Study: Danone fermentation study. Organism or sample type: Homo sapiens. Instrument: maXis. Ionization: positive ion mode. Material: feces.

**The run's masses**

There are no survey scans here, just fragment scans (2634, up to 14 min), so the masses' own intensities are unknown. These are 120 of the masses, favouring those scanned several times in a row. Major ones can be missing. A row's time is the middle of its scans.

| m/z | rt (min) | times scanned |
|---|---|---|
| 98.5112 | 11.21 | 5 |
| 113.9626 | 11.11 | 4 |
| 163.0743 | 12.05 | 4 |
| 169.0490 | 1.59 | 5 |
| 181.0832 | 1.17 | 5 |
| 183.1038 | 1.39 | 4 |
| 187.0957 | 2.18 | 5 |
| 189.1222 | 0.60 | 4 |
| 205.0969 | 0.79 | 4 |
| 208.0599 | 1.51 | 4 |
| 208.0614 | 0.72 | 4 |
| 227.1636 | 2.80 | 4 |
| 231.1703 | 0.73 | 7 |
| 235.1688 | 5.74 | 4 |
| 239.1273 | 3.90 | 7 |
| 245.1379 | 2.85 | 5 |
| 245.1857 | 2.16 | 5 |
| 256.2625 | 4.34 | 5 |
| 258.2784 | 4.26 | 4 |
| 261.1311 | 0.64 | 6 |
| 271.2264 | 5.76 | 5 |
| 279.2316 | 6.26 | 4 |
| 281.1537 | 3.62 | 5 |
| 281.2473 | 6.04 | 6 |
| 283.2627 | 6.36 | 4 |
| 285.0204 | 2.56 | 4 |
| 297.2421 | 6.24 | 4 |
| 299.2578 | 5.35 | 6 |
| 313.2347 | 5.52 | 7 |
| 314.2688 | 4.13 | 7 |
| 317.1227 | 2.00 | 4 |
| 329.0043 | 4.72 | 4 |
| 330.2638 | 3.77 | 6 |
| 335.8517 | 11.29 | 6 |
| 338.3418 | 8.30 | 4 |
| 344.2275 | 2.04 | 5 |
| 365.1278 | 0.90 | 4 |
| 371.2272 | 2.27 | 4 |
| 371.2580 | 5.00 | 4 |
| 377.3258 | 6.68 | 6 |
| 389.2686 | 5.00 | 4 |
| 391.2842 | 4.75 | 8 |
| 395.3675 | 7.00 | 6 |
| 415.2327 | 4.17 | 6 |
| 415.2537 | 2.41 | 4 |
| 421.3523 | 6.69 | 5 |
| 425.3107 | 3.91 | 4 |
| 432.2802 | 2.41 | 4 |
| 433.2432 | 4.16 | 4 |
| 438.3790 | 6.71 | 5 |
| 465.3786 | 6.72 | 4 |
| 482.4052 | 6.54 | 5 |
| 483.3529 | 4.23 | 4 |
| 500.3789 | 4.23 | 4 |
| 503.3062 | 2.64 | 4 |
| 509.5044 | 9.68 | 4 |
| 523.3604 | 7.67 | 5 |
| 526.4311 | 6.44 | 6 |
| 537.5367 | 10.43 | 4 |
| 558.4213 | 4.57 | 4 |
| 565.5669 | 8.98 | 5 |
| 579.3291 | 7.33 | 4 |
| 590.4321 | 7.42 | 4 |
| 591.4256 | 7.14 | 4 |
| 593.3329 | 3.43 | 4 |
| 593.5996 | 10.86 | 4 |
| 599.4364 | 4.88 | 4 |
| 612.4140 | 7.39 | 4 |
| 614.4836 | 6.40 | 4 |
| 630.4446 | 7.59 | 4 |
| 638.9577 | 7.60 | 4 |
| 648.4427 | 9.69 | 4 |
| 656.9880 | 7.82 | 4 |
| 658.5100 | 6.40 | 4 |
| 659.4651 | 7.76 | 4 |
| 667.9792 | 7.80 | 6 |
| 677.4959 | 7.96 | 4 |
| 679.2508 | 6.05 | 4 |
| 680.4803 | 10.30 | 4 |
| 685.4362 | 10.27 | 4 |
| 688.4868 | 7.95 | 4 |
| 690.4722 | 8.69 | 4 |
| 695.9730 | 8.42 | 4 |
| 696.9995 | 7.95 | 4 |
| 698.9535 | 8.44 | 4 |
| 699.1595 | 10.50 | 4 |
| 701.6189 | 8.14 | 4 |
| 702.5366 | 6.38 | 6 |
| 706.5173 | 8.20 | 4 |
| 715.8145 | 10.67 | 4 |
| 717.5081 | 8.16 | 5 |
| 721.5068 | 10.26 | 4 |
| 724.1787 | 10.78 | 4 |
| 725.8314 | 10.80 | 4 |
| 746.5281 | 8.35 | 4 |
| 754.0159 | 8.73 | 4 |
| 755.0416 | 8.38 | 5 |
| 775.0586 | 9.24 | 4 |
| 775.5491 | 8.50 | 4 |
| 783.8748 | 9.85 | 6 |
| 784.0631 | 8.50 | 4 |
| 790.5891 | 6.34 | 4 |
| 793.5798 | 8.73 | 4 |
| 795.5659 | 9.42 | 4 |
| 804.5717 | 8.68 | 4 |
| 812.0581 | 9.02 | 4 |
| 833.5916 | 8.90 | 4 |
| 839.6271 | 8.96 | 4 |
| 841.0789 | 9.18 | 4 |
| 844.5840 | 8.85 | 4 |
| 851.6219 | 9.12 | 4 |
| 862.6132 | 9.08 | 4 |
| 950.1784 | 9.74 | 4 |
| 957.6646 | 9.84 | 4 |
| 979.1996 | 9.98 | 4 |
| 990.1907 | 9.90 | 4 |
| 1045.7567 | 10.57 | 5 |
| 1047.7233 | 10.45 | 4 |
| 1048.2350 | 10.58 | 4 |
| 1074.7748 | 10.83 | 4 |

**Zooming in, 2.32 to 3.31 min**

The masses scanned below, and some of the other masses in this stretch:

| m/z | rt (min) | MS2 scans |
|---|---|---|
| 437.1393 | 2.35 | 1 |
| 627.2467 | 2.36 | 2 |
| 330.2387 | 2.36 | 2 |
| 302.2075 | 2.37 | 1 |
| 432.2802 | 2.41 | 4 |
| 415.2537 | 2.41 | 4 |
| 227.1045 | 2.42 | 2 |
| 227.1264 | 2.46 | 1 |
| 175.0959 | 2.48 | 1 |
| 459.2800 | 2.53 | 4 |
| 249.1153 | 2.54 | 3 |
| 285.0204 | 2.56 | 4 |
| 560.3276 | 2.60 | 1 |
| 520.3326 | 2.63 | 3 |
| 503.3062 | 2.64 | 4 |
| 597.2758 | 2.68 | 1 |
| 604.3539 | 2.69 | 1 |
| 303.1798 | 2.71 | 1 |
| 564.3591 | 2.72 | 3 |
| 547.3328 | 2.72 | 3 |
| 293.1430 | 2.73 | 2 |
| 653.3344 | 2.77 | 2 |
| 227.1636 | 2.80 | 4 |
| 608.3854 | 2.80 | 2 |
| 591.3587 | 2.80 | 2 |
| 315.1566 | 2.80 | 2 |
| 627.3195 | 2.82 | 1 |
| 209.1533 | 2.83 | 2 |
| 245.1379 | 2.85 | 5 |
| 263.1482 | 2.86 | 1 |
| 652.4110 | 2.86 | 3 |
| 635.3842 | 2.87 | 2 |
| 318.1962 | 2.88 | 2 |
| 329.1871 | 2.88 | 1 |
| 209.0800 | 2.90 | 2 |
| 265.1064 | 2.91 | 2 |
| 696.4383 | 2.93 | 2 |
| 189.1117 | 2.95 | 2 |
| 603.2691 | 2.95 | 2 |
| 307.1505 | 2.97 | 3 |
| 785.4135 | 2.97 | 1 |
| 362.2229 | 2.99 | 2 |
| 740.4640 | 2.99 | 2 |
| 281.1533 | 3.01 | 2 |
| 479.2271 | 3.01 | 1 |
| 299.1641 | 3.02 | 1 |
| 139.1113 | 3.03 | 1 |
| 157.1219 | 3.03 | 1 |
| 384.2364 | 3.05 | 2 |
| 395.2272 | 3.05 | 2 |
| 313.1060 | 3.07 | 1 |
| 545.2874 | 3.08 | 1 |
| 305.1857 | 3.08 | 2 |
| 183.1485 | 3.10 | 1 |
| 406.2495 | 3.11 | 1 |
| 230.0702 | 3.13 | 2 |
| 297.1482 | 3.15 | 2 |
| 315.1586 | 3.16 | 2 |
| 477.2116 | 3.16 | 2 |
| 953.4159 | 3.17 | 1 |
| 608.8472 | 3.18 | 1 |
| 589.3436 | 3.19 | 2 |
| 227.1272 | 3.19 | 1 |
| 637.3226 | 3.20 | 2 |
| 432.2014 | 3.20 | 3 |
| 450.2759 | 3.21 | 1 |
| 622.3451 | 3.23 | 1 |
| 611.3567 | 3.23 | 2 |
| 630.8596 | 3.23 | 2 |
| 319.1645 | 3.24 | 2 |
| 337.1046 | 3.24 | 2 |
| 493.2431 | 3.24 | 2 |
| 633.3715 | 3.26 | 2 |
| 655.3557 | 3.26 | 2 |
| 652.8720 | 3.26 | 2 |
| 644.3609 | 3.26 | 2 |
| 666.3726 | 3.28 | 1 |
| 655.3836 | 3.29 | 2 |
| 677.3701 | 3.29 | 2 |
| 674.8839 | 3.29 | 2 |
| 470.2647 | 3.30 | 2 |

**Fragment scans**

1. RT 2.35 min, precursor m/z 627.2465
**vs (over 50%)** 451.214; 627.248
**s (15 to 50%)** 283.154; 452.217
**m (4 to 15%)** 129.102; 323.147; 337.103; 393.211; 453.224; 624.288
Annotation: Losses from the precursor: C6H8O6 to 451.214. Fragments with one fitting formula: 129.102 C6H13N2O+.

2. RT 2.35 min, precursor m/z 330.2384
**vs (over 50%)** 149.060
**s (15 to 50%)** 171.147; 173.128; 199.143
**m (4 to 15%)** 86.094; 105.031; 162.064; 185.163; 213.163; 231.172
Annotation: C16H32N3O4+; most likely C16H31N3O4 as [M+H]+. No structure assigned. This scan alone may not settle the call.
Structure candidates for C16H31N3O4 [M+H]+, most likely first: Val-Val-Ile, CCC(C)C(NC(=O)C(NC(=O)C(N)C(C)C)C(C)C)C(=O)O, p=6% | Val-Val-Leu, CC(C)CC(NC(=O)C(NC(=O)C(N)C(C)C)C(C)C)C(=O)O, p=5% | other, p=89%

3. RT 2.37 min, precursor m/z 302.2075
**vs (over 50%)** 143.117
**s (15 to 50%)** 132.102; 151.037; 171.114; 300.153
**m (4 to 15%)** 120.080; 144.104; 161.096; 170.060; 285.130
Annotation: Ion formula C14H28N3O4+; adduct and structure open. This scan alone may not settle the call.

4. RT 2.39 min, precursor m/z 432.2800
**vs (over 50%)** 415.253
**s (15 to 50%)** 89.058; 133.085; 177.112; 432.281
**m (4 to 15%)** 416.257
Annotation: Losses from the precursor: NH3 to 415.253. Fragments: 415.253 C18H39O10+, 133.085 C6H13O3+, 89.058 C4H9O2+. Likely Nonaethylene glycol, OCCOCCOCCOCCOCCOCCOCCOCCOCCO (C18H38O10, [M+NH4]+). Likely class: Organooxygen compounds.
Structure candidates for C18H38O10 [M+NH4]+, most likely first: Nonaethylene glycol, OCCOCCOCCOCCOCCOCCOCCOCCOCCO, p=87% | other, p=13%

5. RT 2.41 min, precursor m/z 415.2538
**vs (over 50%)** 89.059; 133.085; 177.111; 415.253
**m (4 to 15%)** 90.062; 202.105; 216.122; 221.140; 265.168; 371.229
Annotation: Elutes with scan 4, and the two masses fit one molecule, C18H38O10, as [M+NH4]+ there and [M+H]+ here. Peaks explained: 133.085 C6H13O3+, 89.059 C4H9O2+. Level 2: Nonaethylene glycol | C18H38O10 | [M+H]+ | OCCOCCOCCOCCOCCOCCOCCOCCOCCO Stereochemistry is not determined.

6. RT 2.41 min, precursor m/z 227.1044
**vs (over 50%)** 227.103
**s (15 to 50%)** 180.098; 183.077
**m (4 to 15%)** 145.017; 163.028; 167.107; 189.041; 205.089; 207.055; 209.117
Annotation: Not annotated.

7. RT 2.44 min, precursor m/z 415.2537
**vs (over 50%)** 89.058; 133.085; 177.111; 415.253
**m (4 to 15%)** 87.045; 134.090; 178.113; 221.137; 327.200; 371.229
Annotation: Appears at about the same time as scan 4, and together they fit one molecule, C18H38O10, as [M+NH4]+ there and [M+H]+ here. Peaks explained: 177.111 C8H17O4+, 133.085 C6H13O3+, 89.058 C4H9O2+. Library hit: Nonaethylene glycol; C18H38O10; [M+H]+; OCCOCCOCCOCCOCCOCCOCCOCCOCCO. A positional isomer or stereoisomer could give the same spectrum.

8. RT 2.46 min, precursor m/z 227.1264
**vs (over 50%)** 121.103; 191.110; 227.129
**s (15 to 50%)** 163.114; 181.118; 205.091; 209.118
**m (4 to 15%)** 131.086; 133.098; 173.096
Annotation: Best ion formula, uncertain: C12H19O4+. This scan alone may not settle the call.

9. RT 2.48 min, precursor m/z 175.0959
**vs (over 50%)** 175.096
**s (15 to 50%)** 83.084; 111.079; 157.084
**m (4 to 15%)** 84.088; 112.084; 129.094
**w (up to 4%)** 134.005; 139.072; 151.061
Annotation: Losses from the precursor: H2O to 157.084, CH2O2 + H2O to 111.079. Ion formula C8H15O4+; adduct and structure open. This scan alone may not settle the call.

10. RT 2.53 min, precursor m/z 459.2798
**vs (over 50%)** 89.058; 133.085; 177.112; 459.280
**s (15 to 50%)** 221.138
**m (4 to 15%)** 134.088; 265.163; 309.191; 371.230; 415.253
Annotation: Fragment formulas: 177.112 C8H17O4+, 133.085 C6H13O3+, 89.058 C4H9O2+. [M+H]+ of decaethylene glycol (C20H42O11); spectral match. OCCOCCOCCOCCOCCOCCOCCOCCOCCOCCO Isomers are not excluded.

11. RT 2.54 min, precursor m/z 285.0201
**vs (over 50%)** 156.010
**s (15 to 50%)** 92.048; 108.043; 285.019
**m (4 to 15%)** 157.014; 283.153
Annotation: Fragment formulas: 156.010 C6H6NO2S+, 108.043 C6H6NO+, 92.048 C6H6N+. Likely Sulfachloropyridazine, Nc1ccc(S(=O)(=O)Nc2ccc(Cl)nn2)cc1 (C10H9ClN4O2S, [M+H]+). Likely class: Benzene and substituted derivatives.
Structure candidates for C10H9ClN4O2S [M+H]+, most likely first: Sulfachloropyridazine, Nc1ccc(S(=O)(=O)Nc2ccc(Cl)nn2)cc1, p=90% | Sulfaclozine, Nc1ccc(S(=O)(=O)Nc2cncc(Cl)n2)cc1, p=4% | other, p=6%

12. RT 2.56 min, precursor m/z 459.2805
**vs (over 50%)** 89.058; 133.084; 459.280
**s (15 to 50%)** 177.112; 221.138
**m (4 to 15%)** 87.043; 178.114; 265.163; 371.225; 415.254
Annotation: Peaks explained: 221.138 C10H21O5+, 177.112 C8H17O4+, 133.084 C6H13O3+, 89.058 C4H9O2+. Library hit: decaethylene glycol; C20H42O11; [M+H]+; OCCOCCOCCOCCOCCOCCOCCOCCOCCOCCO. Isomers are not excluded.

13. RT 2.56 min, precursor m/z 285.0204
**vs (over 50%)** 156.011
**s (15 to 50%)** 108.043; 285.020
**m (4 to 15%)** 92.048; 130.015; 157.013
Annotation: Fragment formulas: 156.011 C6H6NO2S+, 130.015 C4H5ClN3+, 108.043 C6H6NO+, 92.048 C6H6N+. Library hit: Sulfachloropyridazine; C10H9ClN4O2S; [M+H]+; S(=O)(=O)(Nc1ccc(Cl)nn1)c1ccc(N)cc1. The isomer Sulfaclozine (Nc1ccc(S(=O)(=O)Nc2cncc(Cl)n2)cc1) fits about as well.

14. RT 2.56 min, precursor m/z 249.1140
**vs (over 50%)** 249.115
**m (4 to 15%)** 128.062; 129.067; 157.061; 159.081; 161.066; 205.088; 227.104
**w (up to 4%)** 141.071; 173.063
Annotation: No confident match or formula.

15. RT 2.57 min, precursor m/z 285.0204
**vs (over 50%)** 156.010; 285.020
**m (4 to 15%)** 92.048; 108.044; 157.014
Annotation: Fragments: 156.010 C6H6NO2S+, 108.044 C6H6NO+. [M+H]+ of C10H9ClN4O2S: Sulfachloropyridazine, Nc1ccc(S(=O)(=O)Nc2ccc(Cl)nn2)cc1.
Structure candidates for C10H9ClN4O2S [M+H]+, most likely first: Sulfachloropyridazine, Nc1ccc(S(=O)(=O)Nc2ccc(Cl)nn2)cc1, p=91% | Sulfaclozine, Nc1ccc(S(=O)(=O)Nc2cncc(Cl)n2)cc1, p=4% | other, p=5%

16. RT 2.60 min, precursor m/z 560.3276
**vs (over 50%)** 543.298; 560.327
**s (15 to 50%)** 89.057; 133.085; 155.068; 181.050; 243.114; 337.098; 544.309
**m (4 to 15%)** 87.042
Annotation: Losses from the precursor: NH3 to 543.298. Ion formula C24H50NO13+; adduct and structure open. This scan alone may not settle the call.

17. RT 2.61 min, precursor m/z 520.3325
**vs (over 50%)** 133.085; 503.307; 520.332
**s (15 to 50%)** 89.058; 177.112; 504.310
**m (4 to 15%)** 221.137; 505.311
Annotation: Ion formula C22H50NO12+; adduct and structure open. This scan alone may not settle the call.

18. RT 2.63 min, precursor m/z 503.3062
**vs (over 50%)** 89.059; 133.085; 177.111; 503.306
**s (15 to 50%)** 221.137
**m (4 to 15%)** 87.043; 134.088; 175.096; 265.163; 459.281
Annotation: Assigned ions: 177.111 C8H17O4+, 133.085 C6H13O3+, 89.059 C4H9O2+. [M+H]+, C22H46O12, OCCOCCOCCOCCOCCOCCOCCOCCOCCOCCOCCO, undecaethylene glycol [level 2]

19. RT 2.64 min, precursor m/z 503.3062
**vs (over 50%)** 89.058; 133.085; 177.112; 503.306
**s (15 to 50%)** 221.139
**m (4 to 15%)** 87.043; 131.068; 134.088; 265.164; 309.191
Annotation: Fragments: 133.085 C6H13O3+, 89.058 C4H9O2+. Putatively undecaethylene glycol (C22H46O12, [M+H]+): OCCOCCOCCOCCOCCOCCOCCOCCOCCOCCOCCO

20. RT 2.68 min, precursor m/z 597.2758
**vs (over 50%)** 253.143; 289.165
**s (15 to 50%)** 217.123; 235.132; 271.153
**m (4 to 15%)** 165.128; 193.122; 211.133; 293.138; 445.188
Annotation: C26H45O15+; most likely C26H44O15 as [M+H]+. No structure assigned.

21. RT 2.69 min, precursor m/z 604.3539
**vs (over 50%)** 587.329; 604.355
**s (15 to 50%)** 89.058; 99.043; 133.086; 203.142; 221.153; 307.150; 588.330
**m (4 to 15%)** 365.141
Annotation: Fragments with one fitting formula: 89.058 C4H9O2+. Often a marker: 89.058 (polyethylene glycol unit); isomers are possible.

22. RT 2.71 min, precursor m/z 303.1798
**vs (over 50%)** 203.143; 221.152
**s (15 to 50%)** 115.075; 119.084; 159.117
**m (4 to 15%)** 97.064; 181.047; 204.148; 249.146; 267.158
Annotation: Losses from the precursor: 3 H2O to 249.146. Assigned ions: 221.152 C14H21O2+, 203.143 C14H19O+, 115.075 C6H11O2+. C15H27O6+; most likely C15H26O6 as [M+H]+. No structure assigned.

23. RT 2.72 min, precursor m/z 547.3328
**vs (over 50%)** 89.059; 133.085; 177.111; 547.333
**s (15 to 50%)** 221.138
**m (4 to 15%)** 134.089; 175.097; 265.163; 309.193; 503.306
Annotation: Fragments: 177.111 C8H17O4+, 133.085 C6H13O3+, 89.059 C4H9O2+. Ion formula C24H51O13+; adduct and structure open.

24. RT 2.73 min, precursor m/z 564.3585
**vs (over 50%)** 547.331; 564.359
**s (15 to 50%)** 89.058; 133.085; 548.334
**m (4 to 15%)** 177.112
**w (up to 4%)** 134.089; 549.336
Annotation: Fragments: 547.331 C24H51O13+, 177.112 C8H17O4+, 133.085 C6H13O3+, 89.058 C4H9O2+. [M+NH4]+ of C24H50O13: dodecaethylene glycol, OCCOCCOCCOCCOCCOCCOCCOCCOCCOCCOCCOCCO. Likely class: Organooxygen compounds.
Structure candidates for C24H50O13 [M+NH4]+, most likely first: dodecaethylene glycol, OCCOCCOCCOCCOCCOCCOCCOCCOCCOCCOCCOCCO, p=96% | other, p=4%

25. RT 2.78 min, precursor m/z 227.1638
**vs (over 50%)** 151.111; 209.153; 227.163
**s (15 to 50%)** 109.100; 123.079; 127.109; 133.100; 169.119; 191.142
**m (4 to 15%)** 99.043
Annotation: Fragment formulas: 209.153 C13H21O2+, 151.111 C10H15O+, 123.079 C8H11O+, 109.100 C8H13+. Ion formula C13H23O3+; adduct and structure open.

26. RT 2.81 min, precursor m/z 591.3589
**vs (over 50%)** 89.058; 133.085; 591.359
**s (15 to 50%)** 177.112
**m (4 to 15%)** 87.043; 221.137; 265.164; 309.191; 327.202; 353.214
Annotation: Assigned ions: 133.085 C6H13O3+, 89.058 C4H9O2+. [M+H]+ of C26H54O14: HO-PEG13-OH, OCCOCCOCCOCCOCCOCCOCCOCCOCCOCCOCCOCCOCCO. Likely class: Organooxygen compounds.
Structure candidates for C26H54O14 [M+H]+, most likely first: HO-PEG13-OH, OCCOCCOCCOCCOCCOCCOCCOCCOCCOCCOCCOCCOCCO, p=92% | other, p=8%

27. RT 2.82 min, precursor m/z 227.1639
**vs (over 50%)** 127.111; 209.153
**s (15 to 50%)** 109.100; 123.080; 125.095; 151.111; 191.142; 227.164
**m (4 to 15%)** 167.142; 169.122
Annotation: Fragment formulas: 209.153 C13H21O2+, 127.111 C8H15O+, 109.100 C8H13+. Ion formula C13H23O3+; adduct and structure open.

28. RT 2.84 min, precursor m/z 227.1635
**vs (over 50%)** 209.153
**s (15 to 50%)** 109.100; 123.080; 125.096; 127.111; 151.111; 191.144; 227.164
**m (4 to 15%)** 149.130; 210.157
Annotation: Assigned product ions: 209.153 C13H21O2+, 151.111 C10H15O+, 127.111 C8H15O+, 125.096 C8H13O+, 123.080 C8H11O+, 109.100 C8H13+. Ion formula C13H23O3+; adduct and structure open.

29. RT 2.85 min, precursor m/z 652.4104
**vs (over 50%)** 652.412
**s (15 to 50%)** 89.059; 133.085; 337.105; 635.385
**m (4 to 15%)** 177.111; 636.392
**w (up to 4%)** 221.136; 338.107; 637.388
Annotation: Peaks explained: 221.136 C10H21O5+, 177.111 C8H17O4+, 133.085 C6H13O3+, 89.059 C4H9O2+. Formula C28H58O15, ion [M+NH4]+. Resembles HO-PEG14-OH (OCCOCCOCCOCCOCCOCCOCCOCCOCCOCCOCCOCCOCCOCCO) but not peak for peak; possibly an isomer.

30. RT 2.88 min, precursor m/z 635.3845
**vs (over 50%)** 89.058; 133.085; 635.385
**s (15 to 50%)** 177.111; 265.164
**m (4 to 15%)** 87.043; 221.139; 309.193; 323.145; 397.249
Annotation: Elutes with scan 29, and together they fit one molecule, C28H58O15, as [M+NH4]+ there and [M+H]+ here. Fragments: 265.164 C12H25O6+, 177.111 C8H17O4+, 133.085 C6H13O3+, 89.058 C4H9O2+, 87.043 C4H7O2+. [M+H]+ of C28H58O15; best candidate, uncertain: HO-PEG14-OH, OCCOCCOCCOCCOCCOCCOCCOCCOCCOCCOCCOCCOCCOCCO.
Structure candidates for C28H58O15 [M+H]+, most likely first: HO-PEG14-OH, OCCOCCOCCOCCOCCOCCOCCOCCOCCOCCOCCOCCOCCOCCO, p=64% | other, p=36%

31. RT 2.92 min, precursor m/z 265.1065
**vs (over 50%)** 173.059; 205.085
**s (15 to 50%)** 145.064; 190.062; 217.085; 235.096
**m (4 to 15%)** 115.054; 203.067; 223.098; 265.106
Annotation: Assigned ions: 235.096 C13H15O4+, 217.085 C13H13O3+, 205.085 C12H13O3+, 173.059 C11H9O2+, 145.064 C10H9O+, 115.054 C9H7+. Ion formula C14H17O5+; adduct and structure open.
Structure candidates for C14H16O5 [M+H]+, most likely first: COC(=O)C=CC=Cc1cc(OC)c(O)c(OC)c1, p=13% | other, p=87%

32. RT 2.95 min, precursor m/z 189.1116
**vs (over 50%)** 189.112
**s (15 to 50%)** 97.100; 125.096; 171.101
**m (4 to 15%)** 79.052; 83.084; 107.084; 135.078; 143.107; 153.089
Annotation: Assigned ions: 171.101 C9H15O3+, 125.096 C8H13O+. [M+H]+ of Azelaic acid (C9H16O4); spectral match. O=C(O)CCCCCCCC(=O)O

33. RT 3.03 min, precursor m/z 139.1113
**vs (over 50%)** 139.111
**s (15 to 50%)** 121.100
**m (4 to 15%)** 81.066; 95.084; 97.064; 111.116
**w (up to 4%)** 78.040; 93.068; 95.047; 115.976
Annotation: Fragments: 121.100 C9H13+, 97.064 C6H9O+. Ion formula C9H15O+; adduct and structure open.

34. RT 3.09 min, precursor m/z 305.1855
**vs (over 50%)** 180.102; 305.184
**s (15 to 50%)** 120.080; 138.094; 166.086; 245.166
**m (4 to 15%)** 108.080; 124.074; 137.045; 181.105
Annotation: Peaks explained: 180.102 C10H14NO2+, 166.086 C9H12NO2+, 120.080 C8H10N+, 108.080 C7H10N+. Ion formula C17H25N2O3+; adduct and structure open.

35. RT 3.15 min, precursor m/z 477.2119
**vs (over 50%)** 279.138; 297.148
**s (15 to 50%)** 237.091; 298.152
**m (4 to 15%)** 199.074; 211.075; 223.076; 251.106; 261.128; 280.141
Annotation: C25H33O9+; most likely C25H32O9 as [M+H]+. No structure assigned.

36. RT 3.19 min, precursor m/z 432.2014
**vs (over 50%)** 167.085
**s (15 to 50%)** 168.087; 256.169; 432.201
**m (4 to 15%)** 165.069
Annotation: Fragment formulas: 256.169 C17H22NO+, 167.085 C13H11+, 165.069 C13H9+. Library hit: Diphenhydramine N-glucuronide; C23H30NO7; [M]+; C[N+](C)(CCOC(c1ccccc1)c1ccccc1)C1OC(C(=O)O)C(O)C(O)C1O. Isomers are not excluded.

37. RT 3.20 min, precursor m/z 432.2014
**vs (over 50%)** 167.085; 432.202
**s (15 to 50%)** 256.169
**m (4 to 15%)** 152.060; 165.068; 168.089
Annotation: The precursor loses C6H8O6 (an anhydro-hexuronic acid) to 256.169. [M]+ of Diphenhydramine N-glucuronide (C23H30NO7); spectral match. C[N+](C)(CCOC(c1ccccc1)c1ccccc1)C1OC(C(=O)O)C(O)C(O)C1O

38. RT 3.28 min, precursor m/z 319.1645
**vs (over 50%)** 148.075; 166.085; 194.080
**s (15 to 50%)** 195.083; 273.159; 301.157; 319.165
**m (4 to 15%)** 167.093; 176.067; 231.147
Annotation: Assigned product ions: 194.080 C10H12NO3+, 166.085 C9H12NO2+, 148.075 C9H10NO+. C17H23N2O4+; most likely C17H22N2O4 as [M+H]+. No structure assigned.

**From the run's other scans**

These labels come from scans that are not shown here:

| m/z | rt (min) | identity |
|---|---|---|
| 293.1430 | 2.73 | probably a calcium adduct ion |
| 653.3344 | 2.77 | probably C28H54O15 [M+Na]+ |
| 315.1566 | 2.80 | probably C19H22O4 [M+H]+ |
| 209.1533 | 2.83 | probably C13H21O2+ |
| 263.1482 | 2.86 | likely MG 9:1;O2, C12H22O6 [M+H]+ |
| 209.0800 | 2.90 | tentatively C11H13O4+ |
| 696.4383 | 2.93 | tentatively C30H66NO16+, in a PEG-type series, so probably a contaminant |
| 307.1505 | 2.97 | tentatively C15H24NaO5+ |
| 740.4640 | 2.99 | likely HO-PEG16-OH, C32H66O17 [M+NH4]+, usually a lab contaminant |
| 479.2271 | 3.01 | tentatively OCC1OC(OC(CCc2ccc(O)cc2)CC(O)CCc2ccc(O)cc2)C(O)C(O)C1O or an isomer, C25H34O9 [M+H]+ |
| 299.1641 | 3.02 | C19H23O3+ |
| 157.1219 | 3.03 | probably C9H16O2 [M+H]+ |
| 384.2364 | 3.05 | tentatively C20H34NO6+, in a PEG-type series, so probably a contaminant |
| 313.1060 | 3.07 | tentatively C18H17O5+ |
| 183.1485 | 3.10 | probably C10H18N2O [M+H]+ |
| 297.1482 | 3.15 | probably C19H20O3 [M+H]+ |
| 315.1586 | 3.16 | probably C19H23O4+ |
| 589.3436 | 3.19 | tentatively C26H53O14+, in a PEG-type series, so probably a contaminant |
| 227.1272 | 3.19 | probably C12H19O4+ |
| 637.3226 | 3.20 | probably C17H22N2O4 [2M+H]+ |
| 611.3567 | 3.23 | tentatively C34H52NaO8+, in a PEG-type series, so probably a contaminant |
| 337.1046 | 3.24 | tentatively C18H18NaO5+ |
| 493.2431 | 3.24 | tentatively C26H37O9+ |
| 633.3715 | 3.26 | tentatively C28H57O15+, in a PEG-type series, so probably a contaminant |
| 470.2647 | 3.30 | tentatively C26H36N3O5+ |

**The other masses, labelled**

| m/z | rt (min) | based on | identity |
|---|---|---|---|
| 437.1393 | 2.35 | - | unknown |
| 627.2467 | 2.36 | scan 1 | unknown |
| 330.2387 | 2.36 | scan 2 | probably C16H31N3O4 [M+H]+ |
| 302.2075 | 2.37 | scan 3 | probably C14H28N3O4+ |
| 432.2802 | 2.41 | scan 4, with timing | probably [M+NH4]+ of the molecule that gives 415.2537 (putatively Nonaethylene glycol), usually a lab contaminant |
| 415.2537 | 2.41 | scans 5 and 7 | putatively Nonaethylene glycol, C18H38O10 [M+H]+, usually a lab contaminant |
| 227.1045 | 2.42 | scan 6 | unknown |
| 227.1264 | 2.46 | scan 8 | tentatively C12H19O4+ |
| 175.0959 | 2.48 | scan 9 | probably C8H15O4+ |
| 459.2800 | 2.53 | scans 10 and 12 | putatively decaethylene glycol, C20H42O11 [M+H]+, usually a lab contaminant |
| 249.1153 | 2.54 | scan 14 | unknown |
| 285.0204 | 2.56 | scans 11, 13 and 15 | likely Sulfachloropyridazine, C10H9ClN4O2S [M+H]+, often an added standard |
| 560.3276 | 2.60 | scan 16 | probably C24H50NO13+ |
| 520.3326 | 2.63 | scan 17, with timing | probably [M+NH4]+ of the molecule that gives 503.3062 (putatively undecaethylene glycol), usually a lab contaminant |
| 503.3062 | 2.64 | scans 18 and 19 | putatively undecaethylene glycol, C22H46O12 [M+H]+, usually a lab contaminant |
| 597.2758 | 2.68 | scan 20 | probably C26H44O15 [M+H]+ |
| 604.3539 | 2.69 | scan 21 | unknown |
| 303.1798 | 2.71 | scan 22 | probably C15H26O6 [M+H]+ |
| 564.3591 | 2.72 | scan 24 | dodecaethylene glycol, C24H50O13 [M+NH4]+, usually a lab contaminant |
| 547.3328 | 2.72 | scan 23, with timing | probably [M+H]+ of the molecule that gives 564.3591 (dodecaethylene glycol), usually a lab contaminant |
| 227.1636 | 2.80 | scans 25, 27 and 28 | C13H23O3+ |
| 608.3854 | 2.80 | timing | probably [M+NH4]+ of the molecule that gives 591.3587 (HO-PEG13-OH), usually a lab contaminant |
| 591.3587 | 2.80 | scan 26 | HO-PEG13-OH, C26H54O14 [M+H]+, usually a lab contaminant |
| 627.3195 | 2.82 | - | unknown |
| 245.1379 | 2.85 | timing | probably [M+H-H2O]+ of the molecule that gives 263.1482 (likely MG 9:1;O2) |
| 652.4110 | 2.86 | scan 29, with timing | probably [M+NH4]+ of the molecule that gives 635.3842 (tentatively HO-PEG14-OH), usually a lab contaminant |
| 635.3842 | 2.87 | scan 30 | tentatively HO-PEG14-OH, C28H58O15 [M+H]+, usually a lab contaminant |
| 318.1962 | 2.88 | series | likely a PEG-type polymer or detergent, in a series 44.026 Da apart in neutral mass |
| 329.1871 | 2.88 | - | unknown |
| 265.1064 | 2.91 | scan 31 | C14H17O5+ |
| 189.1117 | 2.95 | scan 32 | putatively Azelaic acid, C9H16O4 [M+H]+ |
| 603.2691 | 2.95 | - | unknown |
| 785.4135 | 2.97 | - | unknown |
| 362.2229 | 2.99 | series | likely a PEG-type polymer or detergent, in a series 44.026 Da apart in neutral mass |
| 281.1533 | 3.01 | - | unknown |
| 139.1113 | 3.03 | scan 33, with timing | probably [M+H-H2O]+ of the molecule that gives 157.1219 (C9H16O2) |
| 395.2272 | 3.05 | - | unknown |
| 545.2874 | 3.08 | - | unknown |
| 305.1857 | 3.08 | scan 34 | C17H25N2O3+ |
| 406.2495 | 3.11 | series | likely a PEG-type polymer or detergent, in a series 44.026 Da apart in neutral mass |
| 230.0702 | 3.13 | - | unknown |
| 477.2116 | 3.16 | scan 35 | probably C25H32O9 [M+H]+ |
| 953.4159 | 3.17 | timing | probably [2M+H]+ of the molecule that gives 477.2116 (C25H32O9) |
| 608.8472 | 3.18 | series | likely a PEG-type polymer or detergent, in a series 44.026 Da apart in neutral mass |
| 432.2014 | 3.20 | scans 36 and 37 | putatively Diphenhydramine N-glucuronide, C23H30NO7 [M]+ |
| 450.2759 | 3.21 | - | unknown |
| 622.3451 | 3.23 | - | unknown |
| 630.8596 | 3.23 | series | likely a PEG-type polymer or detergent, in a series 44.026 Da apart in neutral mass |
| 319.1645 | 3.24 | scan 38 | probably C17H22N2O4 [M+H]+ |
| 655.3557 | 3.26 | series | likely a PEG-type polymer or detergent, in a series 44.026 Da apart in neutral mass |
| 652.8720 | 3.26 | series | likely a PEG-type polymer or detergent, in a series 44.026 Da apart in neutral mass |
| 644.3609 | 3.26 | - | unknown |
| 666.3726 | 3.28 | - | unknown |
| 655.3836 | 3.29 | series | likely a PEG-type polymer or detergent, in a series 44.026 Da apart in neutral mass |
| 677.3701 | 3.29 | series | likely a PEG-type polymer or detergent, in a series 44.026 Da apart in neutral mass |
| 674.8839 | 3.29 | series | likely a PEG-type polymer or detergent, in a series 44.026 Da apart in neutral mass |

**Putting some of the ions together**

- At 2.41 min, 2 masses probably come from one molecule, putatively Nonaethylene glycol (C18H38O10), usually a lab contaminant: 415.2537 [M+H]+ and 432.2802 [M+NH4]+.
- At 2.64 min, 2 masses probably come from one molecule, putatively undecaethylene glycol (C22H46O12), usually a lab contaminant: 503.3062 [M+H]+ and 520.3326 [M+NH4]+.
- At 2.72 min, 2 masses probably come from one molecule, dodecaethylene glycol (C24H50O13), usually a lab contaminant: 564.3591 [M+NH4]+ and 547.3328 [M+H]+.
- At 2.80 min, 2 masses probably come from one molecule, HO-PEG13-OH (C26H54O14), usually a lab contaminant: 591.3587 [M+H]+ and 608.3854 [M+NH4]+.
- At 2.86 min, 2 masses probably come from one molecule, likely MG 9:1;O2 (C12H22O6): 263.1482 [M+H]+ and 245.1379 [M+H-H2O]+.
- At 2.87 min, 2 masses probably come from one molecule, tentatively HO-PEG14-OH (C28H58O15), usually a lab contaminant: 635.3842 [M+H]+ and 652.4110 [M+NH4]+.
- At 3.03 min, 2 masses probably come from one molecule, C9H16O2: 157.1219 [M+H]+ and 139.1113 [M+H-H2O]+.
- At 3.16 min, 2 masses probably come from one molecule, C25H32O9: 477.2116 [M+H]+ and 953.4159 [2M+H]+.